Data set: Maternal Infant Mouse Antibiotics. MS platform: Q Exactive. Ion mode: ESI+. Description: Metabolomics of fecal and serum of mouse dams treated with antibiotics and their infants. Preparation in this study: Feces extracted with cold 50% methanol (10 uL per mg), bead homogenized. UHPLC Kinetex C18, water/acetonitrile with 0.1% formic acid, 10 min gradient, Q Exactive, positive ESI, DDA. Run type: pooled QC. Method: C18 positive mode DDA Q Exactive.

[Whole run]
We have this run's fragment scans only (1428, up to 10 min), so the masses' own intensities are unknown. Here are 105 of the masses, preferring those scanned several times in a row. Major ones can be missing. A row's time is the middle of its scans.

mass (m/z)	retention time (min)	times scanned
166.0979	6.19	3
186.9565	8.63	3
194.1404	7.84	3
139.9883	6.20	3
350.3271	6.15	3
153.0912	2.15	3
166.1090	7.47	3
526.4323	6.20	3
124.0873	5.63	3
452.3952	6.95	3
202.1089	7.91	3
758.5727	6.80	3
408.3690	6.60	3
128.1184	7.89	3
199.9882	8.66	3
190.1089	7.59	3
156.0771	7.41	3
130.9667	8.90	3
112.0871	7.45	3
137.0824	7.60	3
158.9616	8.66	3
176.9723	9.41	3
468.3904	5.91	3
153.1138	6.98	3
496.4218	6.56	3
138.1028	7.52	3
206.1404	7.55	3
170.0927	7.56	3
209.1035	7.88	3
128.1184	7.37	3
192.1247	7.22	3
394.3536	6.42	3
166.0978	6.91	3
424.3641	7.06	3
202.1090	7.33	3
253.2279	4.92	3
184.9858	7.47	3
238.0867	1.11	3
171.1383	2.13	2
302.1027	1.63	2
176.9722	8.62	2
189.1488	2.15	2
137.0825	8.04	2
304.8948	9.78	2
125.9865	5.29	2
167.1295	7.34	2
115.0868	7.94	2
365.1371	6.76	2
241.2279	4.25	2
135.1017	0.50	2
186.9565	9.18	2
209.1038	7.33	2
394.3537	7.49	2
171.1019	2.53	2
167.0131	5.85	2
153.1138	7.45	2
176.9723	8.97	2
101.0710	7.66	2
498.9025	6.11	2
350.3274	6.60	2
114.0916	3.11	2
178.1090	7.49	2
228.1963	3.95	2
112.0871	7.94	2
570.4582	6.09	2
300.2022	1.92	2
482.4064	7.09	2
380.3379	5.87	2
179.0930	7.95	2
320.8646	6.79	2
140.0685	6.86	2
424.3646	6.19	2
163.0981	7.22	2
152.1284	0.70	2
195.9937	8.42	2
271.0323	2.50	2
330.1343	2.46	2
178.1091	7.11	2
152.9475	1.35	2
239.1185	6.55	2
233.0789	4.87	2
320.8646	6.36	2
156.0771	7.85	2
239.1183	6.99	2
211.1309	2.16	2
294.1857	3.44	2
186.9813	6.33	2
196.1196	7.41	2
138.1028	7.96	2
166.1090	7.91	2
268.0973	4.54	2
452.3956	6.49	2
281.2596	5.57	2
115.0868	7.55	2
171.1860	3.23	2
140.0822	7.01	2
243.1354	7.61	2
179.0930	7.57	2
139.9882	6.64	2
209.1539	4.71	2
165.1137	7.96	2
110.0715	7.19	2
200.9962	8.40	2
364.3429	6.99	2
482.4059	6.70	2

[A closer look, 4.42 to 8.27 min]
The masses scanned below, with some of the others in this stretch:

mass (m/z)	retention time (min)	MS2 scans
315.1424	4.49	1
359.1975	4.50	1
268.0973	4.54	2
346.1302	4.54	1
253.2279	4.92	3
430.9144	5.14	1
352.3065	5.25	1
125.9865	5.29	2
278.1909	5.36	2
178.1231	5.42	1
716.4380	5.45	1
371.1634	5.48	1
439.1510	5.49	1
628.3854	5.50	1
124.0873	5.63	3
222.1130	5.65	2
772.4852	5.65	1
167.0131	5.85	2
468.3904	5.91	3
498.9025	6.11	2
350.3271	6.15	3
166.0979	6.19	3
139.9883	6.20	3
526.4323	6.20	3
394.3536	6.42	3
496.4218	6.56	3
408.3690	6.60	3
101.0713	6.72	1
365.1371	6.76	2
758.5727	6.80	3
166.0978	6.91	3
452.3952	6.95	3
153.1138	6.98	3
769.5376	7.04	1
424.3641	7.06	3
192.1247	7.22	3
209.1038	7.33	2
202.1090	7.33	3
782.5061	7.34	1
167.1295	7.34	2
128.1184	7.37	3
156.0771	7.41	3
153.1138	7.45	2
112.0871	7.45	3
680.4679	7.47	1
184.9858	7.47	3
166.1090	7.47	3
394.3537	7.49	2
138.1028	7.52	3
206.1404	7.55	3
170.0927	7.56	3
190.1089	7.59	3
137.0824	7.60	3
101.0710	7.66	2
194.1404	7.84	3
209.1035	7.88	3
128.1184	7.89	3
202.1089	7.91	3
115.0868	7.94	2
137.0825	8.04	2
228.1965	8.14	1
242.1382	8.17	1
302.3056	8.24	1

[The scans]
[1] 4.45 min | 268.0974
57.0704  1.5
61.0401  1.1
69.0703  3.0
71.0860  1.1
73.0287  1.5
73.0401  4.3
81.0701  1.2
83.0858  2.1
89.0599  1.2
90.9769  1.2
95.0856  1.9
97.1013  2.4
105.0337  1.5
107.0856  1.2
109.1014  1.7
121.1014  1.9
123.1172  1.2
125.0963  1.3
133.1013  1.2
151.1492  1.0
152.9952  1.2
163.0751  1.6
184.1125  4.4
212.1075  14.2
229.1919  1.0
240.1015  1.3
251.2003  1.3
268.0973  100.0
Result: Best ion formula, uncertain: C16H14NO3+. (p = 0.86).
Peak assignments: 73.0287 C3H5O2+; 81.0701 C6H9+; 105.0337 C7H5O+; 163.0751 C10H11O2+; 184.1125 C13H14N+ loss of C3O3; 212.1075 C14H14NO+ loss of C2O2; 240.1015 C15H14NO2+ loss of CO; 268.0973 precursor

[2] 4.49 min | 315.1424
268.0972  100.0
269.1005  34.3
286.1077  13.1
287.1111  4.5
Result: [M+H]+ of C18H19NO4, probably Coumarin 314, CCOC(=O)c1cc2cc3c4c(c2oc1=O)CCCN4CCC3. (p = 0.78) Likely class: Coumarins and derivatives. The selected precursor is its M+1 isotope peak.

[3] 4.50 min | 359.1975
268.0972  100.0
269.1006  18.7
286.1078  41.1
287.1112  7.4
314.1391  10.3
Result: Best ion formula, uncertain: C20H27N2O4+. Much of the strong signal is not assigned to this ion.

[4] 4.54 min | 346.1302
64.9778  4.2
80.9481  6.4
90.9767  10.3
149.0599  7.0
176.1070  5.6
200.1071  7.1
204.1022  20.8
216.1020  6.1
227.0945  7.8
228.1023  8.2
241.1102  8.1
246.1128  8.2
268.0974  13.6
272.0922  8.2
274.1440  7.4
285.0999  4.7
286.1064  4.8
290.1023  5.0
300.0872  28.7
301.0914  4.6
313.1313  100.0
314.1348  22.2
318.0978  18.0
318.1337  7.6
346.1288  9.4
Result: Candidate ion formulas, none certain: C18H20NO6+, score 0.26. Neutral losses: C2H4 to 318.0978, C2H6O to 300.0872.

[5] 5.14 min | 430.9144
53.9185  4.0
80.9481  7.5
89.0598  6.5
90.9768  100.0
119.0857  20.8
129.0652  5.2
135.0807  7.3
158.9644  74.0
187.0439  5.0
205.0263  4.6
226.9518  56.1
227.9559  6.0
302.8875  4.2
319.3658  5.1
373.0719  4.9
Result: Reads as salt cluster ion. (p = 0.84)

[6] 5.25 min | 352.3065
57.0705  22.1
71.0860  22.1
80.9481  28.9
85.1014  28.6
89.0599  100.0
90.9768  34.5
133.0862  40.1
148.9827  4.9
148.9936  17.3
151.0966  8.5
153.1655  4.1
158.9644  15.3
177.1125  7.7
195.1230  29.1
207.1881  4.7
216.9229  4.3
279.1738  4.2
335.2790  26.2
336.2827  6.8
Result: Tentatively 2-[2-[2-(2-decoxyethoxy)ethoxy]ethoxy]ethanol, CCCCCCCCCCOCCOCCOCCOCCO or a related isomer (C18H38O5, [M+NH4]+). (p = 0.61). Likely class: Organooxygen compounds.
Peak assignments: 57.0705 C4H9+; 71.0860 C5H11+; 85.1014 C6H13+; 151.0966 C6H15O4+; 195.1230 C8H19O5+; 335.2790 C18H39O5+ loss of NH3

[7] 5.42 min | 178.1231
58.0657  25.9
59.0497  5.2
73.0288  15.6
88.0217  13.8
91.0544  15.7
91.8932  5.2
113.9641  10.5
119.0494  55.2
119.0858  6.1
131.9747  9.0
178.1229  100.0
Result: Ion formula C11H16NO+; adduct and structure open. (p = 1.00).
Chance of each structure for C11H16NO [M]+: trimethyl(phenacyl)azanium, C[N+](C)(C)CC(=O)c1ccccc1, p=26%; (2-formylphenyl)methyl-trimethylazanium, C[N+](C)(C)Cc1ccccc1C=O, p=20%; (3-formylphenyl)methyl-trimethylazanium, C[N+](C)(C)Cc1cccc(C=O)c1, p=13%; [(E)-2-(4-hydroxyphenyl)ethenyl]-trimethylazanium, C[N+](C)(C)C=Cc1ccc(O)cc1, p=12%; (4-formylphenyl)methyl-trimethylazanium, C[N+](C)(C)Cc1ccc(C=O)cc1, p=5%; none of these, p=24%
Peak assignments: 58.0657 C3H8N+; 59.0497 C3H7O+; 91.0544 C7H7+ loss of C4H9NO; 119.0494 C8H7O+ loss of C3H9N; 119.0858 C9H11+ loss of C2H5NO; 178.1229 precursor

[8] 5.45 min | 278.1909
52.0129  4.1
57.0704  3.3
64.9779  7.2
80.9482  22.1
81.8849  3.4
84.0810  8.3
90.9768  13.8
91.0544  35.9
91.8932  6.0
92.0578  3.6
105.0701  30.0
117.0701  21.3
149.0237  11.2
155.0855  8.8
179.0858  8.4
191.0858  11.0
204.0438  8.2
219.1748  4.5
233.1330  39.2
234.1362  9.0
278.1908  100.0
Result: Ion formula C20H24N+; adduct and structure open. (p = 1.00). Likely class: Dibenzocycloheptenes.
Peak assignments: 57.0704 C4H9+; 84.0810 C5H10N+; 91.0544 C7H7+; 105.0701 C8H9+; 117.0701 C9H9+; 155.0855 C12H11+; 179.0858 C14H11+ loss of C6H13N; 191.0858 C15H11+ loss of C5H13N; 233.1330 C18H17+ loss of C2H7N; 278.1908 precursor

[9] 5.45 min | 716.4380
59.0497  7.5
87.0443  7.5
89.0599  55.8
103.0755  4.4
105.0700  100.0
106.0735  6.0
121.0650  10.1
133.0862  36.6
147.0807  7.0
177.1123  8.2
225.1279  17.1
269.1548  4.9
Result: Best ion formula, uncertain: C40H62NO10+. (p = 0.57).
Peak assignments: 59.0497 C3H7O+; 87.0443 C4H7O2+; 103.0755 C5H11O2+; 105.0700 C8H9+; 121.0650 C8H9O+; 147.0807 C10H11O+; 225.1279 C16H17O+; 269.1548 C18H21O2+

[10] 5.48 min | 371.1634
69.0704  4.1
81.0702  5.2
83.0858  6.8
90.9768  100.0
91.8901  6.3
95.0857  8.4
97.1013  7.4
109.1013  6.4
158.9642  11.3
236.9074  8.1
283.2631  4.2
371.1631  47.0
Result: Fragments with one fitting formula: 109.1013 C8H13+, 97.1013 C7H13+, 95.0857 C7H11+, 83.0858 C6H11+, 81.0702 C6H9+.

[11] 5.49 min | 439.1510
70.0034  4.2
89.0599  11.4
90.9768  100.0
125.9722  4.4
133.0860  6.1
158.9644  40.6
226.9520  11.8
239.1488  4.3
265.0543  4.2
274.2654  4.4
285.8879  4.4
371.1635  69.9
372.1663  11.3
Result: Fragments with one fitting formula: 133.0860 C6H13O3+, 89.0599 C4H9O2+.

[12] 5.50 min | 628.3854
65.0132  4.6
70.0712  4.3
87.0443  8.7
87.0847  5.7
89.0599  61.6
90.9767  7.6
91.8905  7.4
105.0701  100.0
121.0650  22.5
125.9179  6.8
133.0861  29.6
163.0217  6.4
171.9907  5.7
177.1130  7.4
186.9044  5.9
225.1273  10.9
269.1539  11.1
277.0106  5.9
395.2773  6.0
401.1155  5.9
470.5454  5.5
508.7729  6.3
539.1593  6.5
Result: Fragments with one fitting formula: 133.0861 C6H13O3+, 121.0650 C8H9O+, 105.0701 C8H9+, 89.0599 C4H9O2+, 87.0443 C4H7O2+. Commonly read as 133.0861 (polyethylene glycol unit), 89.0599 (polyethylene glycol unit), though other structures fit.

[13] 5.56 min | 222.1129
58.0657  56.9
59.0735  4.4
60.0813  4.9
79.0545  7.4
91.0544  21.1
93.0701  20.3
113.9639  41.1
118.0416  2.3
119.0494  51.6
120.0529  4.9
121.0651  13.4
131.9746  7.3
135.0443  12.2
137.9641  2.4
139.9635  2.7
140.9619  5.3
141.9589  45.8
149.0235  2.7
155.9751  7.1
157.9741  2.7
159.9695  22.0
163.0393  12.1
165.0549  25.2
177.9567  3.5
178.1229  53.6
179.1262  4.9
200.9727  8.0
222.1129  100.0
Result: Ion formula C12H16NO3+; adduct and structure open. (p = 1.00).
Peak assignments: 58.0657 C3H8N+; 60.0813 C3H10N+; 79.0545 C6H7+; 91.0544 C7H7+; 93.0701 C7H9+; 119.0494 C8H7O+; 121.0651 C8H9O+; 135.0443 C8H7O2+ loss of C4H9NO; 149.0235 C8H5O3+ loss of C4H11N; 163.0393 C9H7O3+ loss of C3H9N; 165.0549 C9H9O3+ loss of C3H7N; 178.1229 C11H16NO+ loss of CO2; 222.1129 precursor

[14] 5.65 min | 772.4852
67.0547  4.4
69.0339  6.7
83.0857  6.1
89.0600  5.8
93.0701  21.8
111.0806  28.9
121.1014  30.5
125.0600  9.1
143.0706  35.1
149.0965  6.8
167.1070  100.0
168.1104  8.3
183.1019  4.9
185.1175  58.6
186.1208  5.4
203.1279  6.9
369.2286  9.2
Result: Likely formula C40H66O13 ([M+NH4]+, ion C40H70NO13+). (p = 0.94). Likely class: Carboxylic acids and derivatives.
Chance of each structure for C40H66O13 [M+NH4]+: CC(O)CC1CCC(C(C)C(=O)OC(C)CC2CCC(C(C)C(=O)OC(C)CC3CCC(C(C)C(=O)OC(C)CC4CCC(C(C)C(=O)O)O4)O3)O2)O1 (in silico), p=16%; none of these, p=84%
Peak assignments: 67.0547 C5H7+; 69.0339 C4H5O+; 83.0857 C6H11+; 89.0600 C4H9O2+; 93.0701 C7H9+; 111.0806 C7H11O+; 121.1014 C9H13+; 125.0600 C7H9O2+; 143.0706 C7H11O3+; 149.0965 C10H13O+; 167.1070 C10H15O2+; 183.1019 C10H15O3+; 185.1175 C10H17O3+; 203.1279 C10H19O4+; 369.2286 C20H33O6+

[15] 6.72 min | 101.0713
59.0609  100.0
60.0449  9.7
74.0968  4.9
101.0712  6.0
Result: Likely formula C4H8N2O ([M+H]+, ion C4H9N2O+). (p = 0.78).
Chance of each structure for C4H8N2O [M+H]+: N-(1-aminoethenyl)acetamide, C=C(N)NC(C)=O, p=19%; N-(methyliminomethyl)acetamide, CN=CNC(C)=O, p=7%; none of these, p=74%
Peak assignments: 59.0609 C2H7N2+ loss of C2H2O; 60.0449 C2H6NO+ loss of C2H3N; 101.0712 precursor

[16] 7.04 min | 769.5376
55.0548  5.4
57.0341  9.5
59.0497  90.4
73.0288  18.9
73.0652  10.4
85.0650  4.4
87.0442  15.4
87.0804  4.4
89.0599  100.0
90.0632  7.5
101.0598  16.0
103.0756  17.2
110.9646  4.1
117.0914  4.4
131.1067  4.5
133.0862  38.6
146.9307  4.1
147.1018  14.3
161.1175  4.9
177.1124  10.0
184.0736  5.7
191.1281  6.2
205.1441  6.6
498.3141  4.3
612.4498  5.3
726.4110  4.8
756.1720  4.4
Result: Fragments with one fitting formula: 147.1018 C7H15O3+, 133.0862 C6H13O3+, 103.0756 C5H11O2+, 101.0598 C5H9O2+, 89.0599 C4H9O2+, 87.0442 C4H7O2+, 73.0652 C4H9O+, 73.0288 C3H5O2+, 59.0497 C3H7O+, 57.0341 C3H5O+, 55.0548 C4H7+. Commonly read as 133.0862 (polyethylene glycol unit), 89.0599 (polyethylene glycol unit), though other structures fit.

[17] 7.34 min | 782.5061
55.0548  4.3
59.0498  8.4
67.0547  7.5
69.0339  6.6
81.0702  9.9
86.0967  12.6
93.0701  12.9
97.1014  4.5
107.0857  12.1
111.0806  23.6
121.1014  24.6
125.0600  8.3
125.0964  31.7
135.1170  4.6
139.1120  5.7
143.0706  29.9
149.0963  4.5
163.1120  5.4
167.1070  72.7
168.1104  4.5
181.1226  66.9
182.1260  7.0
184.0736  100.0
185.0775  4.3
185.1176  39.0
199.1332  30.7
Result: Fragments with one fitting formula: 167.1070 C10H15O2+, 163.1120 C11H15O+, 143.0706 C7H11O3+, 139.1120 C9H15O+, 125.0964 C8H13O+, 125.0600 C7H9O2+, 121.1014 C9H13+, 111.0806 C7H11O+, 107.0857 C8H11+, 93.0701 C7H9+, 86.0967 C5H12N+, 81.0702 C6H9+, 69.0339 C4H5O+, 67.0547 C5H7+, 59.0498 C3H7O+.

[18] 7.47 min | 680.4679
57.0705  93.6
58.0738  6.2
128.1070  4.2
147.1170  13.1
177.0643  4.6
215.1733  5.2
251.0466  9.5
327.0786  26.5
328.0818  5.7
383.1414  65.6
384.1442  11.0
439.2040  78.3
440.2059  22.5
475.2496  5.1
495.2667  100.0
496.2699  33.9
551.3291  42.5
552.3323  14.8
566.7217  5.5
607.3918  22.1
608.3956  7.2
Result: Fragments with one fitting formula: 147.1170 C11H15+, 57.0705 C4H9+.

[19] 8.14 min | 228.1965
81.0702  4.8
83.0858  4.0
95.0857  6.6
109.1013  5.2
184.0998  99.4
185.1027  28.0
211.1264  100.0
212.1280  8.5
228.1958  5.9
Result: Ion formula C13H26NO2+; adduct and structure open. This scan alone may not settle the call. Much of the strong signal is not assigned to this ion.

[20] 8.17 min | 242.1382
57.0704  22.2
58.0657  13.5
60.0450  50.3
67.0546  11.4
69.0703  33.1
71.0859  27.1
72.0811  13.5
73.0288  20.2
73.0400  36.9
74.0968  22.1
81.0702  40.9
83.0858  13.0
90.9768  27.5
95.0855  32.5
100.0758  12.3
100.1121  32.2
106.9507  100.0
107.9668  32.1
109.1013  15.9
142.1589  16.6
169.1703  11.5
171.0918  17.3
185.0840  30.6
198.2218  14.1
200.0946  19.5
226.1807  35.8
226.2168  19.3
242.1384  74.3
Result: Fragments with one fitting formula: 171.0918 C11H11N2+, 109.1013 C8H13+, 100.1121 C6H14N+, 100.0758 C5H10NO+, 95.0855 C7H11+, 83.0858 C6H11+, 81.0702 C6H9+, 74.0968 C4H12N+, 73.0288 C3H5O2+, 72.0811 C4H10N+, 71.0859 C5H11+, 69.0703 C5H9+, 67.0546 C5H7+, 60.0450 C2H6NO+, 58.0657 C3H8N+, 57.0704 C4H9+.

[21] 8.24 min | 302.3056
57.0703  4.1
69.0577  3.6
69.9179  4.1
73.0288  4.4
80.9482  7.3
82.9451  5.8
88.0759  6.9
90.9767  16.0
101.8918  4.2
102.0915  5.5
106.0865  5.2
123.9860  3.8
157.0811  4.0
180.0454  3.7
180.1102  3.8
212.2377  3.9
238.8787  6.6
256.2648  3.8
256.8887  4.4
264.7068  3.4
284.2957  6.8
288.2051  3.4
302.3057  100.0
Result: Best ion formula, uncertain: C18H40NO2+.

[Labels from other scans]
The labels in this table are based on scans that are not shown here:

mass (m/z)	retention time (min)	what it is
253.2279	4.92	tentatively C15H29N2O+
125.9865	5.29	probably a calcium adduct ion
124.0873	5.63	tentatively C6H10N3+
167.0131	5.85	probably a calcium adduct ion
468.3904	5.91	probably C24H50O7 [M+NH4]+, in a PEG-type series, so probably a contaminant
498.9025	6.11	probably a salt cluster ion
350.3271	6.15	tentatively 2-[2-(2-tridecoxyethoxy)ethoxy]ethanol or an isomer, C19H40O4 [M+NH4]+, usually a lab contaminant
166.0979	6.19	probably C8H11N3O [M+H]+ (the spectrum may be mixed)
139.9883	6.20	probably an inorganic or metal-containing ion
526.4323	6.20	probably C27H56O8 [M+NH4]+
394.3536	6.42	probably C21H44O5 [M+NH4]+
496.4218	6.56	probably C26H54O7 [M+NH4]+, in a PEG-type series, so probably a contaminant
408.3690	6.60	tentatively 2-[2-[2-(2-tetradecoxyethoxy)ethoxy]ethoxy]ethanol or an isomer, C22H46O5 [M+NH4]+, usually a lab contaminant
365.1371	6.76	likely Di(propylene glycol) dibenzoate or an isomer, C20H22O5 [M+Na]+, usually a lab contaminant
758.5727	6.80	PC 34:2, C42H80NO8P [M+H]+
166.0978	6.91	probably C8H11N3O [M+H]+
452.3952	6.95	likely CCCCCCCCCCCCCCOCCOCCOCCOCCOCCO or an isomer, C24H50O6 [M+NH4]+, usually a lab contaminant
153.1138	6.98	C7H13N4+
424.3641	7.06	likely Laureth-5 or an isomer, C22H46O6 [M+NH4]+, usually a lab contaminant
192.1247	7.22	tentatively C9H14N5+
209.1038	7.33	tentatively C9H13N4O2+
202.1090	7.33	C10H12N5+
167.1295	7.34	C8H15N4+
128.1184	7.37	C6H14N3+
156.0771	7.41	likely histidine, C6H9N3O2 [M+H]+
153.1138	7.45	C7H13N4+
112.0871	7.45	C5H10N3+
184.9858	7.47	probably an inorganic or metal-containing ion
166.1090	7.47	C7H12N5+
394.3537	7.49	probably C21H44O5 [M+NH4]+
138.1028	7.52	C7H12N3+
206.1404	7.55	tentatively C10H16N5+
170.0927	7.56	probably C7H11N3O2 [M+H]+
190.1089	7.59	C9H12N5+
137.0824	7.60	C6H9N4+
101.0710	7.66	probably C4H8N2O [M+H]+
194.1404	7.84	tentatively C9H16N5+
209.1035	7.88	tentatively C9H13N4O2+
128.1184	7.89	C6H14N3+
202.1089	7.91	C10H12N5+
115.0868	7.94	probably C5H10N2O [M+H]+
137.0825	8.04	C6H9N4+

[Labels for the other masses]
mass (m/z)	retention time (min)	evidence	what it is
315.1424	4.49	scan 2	perhaps an isotope peak of C18H20NO4+
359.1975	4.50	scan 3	tentatively C20H27N2O4+ (the spectrum may be mixed)
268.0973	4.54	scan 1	tentatively C16H14NO3+
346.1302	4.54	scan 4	not assigned
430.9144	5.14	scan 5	probably a salt cluster ion
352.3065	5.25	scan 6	tentatively 2-[2-[2-(2-decoxyethoxy)ethoxy]ethoxy]ethanol or an isomer, C18H38O5 [M+NH4]+, usually a lab contaminant
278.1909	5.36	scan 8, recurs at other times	C20H24N+ (perhaps background, or a peak's tail)
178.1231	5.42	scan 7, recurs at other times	C11H16NO+ (perhaps background, or a peak's tail)
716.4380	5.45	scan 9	tentatively C40H62NO10+
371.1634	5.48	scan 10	not assigned
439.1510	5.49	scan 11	not assigned
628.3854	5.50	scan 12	not assigned
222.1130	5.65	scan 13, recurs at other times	C12H16NO3+ (perhaps background, or a peak's tail)
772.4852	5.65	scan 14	probably C40H66O13 [M+NH4]+
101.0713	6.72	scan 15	probably C4H8N2O [M+H]+
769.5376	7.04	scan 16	not assigned
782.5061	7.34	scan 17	not assigned
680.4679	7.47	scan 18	not assigned
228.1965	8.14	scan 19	probably C13H26NO2+ (the spectrum may be mixed)
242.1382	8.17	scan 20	not assigned
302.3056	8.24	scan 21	tentatively C18H40NO2+